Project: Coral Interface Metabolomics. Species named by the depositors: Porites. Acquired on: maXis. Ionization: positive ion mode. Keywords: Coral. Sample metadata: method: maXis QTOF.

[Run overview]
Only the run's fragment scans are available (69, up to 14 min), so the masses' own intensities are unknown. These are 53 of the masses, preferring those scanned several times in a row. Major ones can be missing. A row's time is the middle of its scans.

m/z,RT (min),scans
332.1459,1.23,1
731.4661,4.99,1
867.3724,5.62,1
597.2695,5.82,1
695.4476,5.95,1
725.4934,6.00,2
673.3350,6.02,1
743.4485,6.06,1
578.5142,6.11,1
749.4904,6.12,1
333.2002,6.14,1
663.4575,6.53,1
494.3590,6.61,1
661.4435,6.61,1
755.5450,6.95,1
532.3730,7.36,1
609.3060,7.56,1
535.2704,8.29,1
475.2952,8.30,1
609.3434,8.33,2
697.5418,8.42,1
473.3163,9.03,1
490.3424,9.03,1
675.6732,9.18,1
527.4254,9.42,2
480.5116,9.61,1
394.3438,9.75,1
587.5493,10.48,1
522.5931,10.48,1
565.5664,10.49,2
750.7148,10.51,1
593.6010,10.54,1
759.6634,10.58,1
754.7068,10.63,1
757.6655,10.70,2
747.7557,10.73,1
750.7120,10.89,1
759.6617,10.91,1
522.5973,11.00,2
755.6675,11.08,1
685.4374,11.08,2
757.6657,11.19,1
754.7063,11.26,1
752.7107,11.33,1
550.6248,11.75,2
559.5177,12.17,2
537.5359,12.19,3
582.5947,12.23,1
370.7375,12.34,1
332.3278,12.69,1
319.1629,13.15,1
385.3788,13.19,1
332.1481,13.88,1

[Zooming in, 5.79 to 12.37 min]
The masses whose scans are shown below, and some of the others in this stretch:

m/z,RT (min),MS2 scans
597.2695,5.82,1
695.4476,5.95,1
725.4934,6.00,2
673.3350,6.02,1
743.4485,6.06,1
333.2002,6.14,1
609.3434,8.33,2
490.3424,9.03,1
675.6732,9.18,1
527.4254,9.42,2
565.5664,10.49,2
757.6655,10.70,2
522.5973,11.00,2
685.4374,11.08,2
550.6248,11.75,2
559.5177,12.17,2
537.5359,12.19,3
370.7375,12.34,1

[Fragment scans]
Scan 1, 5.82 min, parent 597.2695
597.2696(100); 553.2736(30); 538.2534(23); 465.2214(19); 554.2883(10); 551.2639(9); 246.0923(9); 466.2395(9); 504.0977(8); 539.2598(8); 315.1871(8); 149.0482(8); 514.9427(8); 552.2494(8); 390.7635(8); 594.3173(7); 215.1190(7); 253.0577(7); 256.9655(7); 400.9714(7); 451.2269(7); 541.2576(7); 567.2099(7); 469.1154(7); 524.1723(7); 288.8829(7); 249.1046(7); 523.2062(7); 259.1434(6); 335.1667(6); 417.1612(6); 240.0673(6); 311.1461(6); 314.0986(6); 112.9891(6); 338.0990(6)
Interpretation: Neutral losses: CH3NO to 552.2494, CH2O2 to 551.2639. No formula scored well. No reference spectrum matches.

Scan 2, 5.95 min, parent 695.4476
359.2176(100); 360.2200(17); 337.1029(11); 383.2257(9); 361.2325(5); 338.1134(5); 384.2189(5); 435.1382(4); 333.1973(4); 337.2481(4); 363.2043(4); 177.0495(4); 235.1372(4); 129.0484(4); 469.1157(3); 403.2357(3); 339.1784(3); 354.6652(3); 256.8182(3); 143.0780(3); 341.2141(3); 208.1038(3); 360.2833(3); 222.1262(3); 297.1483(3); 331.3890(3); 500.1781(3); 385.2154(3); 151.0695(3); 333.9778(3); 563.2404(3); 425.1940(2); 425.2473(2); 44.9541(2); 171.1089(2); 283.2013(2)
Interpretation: Ion formula probably C40H64NaO8+. This scan alone may not settle the call.
Peaks:
  m/z 359.2176 C20H32NaO4+

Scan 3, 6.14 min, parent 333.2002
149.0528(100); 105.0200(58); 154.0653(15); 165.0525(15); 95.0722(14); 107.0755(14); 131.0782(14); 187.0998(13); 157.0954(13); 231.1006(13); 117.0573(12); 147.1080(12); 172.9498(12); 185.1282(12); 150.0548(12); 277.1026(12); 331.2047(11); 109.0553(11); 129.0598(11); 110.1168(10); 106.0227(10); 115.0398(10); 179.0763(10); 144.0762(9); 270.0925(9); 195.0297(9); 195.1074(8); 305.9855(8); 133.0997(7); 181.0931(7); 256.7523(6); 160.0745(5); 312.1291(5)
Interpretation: Low-mass fragments fit 144.0762 C5H10N3O2+, 115.0398 C5H7O3+. No formula scored well. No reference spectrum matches.

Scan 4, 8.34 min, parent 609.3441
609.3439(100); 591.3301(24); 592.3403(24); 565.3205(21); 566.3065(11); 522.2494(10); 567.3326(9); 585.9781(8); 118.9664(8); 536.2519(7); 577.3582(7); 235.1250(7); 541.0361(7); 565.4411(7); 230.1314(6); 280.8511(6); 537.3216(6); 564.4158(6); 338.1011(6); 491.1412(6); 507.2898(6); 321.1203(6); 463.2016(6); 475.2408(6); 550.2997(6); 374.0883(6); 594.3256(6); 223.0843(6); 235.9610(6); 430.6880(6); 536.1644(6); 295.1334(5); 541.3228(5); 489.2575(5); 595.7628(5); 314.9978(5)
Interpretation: Ion formula probably C37H45N4O4+.

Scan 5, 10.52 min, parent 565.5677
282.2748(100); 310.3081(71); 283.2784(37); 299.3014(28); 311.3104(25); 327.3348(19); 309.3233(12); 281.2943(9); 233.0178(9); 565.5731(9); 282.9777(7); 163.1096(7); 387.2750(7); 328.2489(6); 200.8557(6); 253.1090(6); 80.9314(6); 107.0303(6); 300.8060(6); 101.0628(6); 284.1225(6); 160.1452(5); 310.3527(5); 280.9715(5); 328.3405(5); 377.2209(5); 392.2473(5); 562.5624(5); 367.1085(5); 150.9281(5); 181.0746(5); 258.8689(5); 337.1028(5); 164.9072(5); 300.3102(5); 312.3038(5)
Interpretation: Ion formula probably C36H73N2O2+. Much of the strong signal is not assigned to this ion.

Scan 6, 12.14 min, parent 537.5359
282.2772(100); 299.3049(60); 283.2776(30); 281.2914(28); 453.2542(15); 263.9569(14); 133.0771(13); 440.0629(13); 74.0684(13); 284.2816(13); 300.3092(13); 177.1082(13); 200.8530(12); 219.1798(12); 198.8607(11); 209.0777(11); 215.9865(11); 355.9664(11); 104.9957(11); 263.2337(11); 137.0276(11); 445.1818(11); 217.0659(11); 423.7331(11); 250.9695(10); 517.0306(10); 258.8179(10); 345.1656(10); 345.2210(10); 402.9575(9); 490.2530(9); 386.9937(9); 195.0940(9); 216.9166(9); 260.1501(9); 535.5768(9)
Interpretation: Ion C34H69N2O2+, likely [M+H]+ of C34H68N2O2; structure open. Much of the strong signal is not assigned to this ion.

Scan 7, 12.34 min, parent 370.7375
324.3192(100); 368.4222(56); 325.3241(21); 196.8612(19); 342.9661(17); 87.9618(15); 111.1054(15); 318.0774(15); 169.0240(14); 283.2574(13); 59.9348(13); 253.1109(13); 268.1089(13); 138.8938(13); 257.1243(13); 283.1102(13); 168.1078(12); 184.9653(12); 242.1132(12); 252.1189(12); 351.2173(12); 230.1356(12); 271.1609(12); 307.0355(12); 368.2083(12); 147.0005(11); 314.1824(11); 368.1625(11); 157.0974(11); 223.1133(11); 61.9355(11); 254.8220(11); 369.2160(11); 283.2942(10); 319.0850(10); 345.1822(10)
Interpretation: Low-mass fragments fit 169.0240 C6H5N2O4+, 157.0974 C7H13N2O2+. No formula scored well. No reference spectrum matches.

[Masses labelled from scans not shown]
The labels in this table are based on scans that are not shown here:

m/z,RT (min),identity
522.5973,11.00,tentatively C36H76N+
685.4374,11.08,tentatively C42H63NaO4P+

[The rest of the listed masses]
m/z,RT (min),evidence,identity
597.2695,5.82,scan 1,not assigned
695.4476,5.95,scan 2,tentatively C40H64NaO8+
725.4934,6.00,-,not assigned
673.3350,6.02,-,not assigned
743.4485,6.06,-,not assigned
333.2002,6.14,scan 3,not assigned
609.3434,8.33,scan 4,tentatively C37H45N4O4+
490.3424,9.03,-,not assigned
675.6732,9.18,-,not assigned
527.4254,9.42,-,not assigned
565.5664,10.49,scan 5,tentatively C36H73N2O2+ (the spectrum may be mixed)
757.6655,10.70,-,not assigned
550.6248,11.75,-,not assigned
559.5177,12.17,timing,probably [M+Na]+ of the molecule that gives 537.5359 (C34H68N2O2)
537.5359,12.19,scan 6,probably C34H68N2O2 [M+H]+ (the spectrum may be mixed)
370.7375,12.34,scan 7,not assigned

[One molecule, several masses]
- At 12.19 min, 2 masses probably come from one molecule, C34H68N2O2: 537.5359 [M+H]+ and 559.5177 [M+Na]+.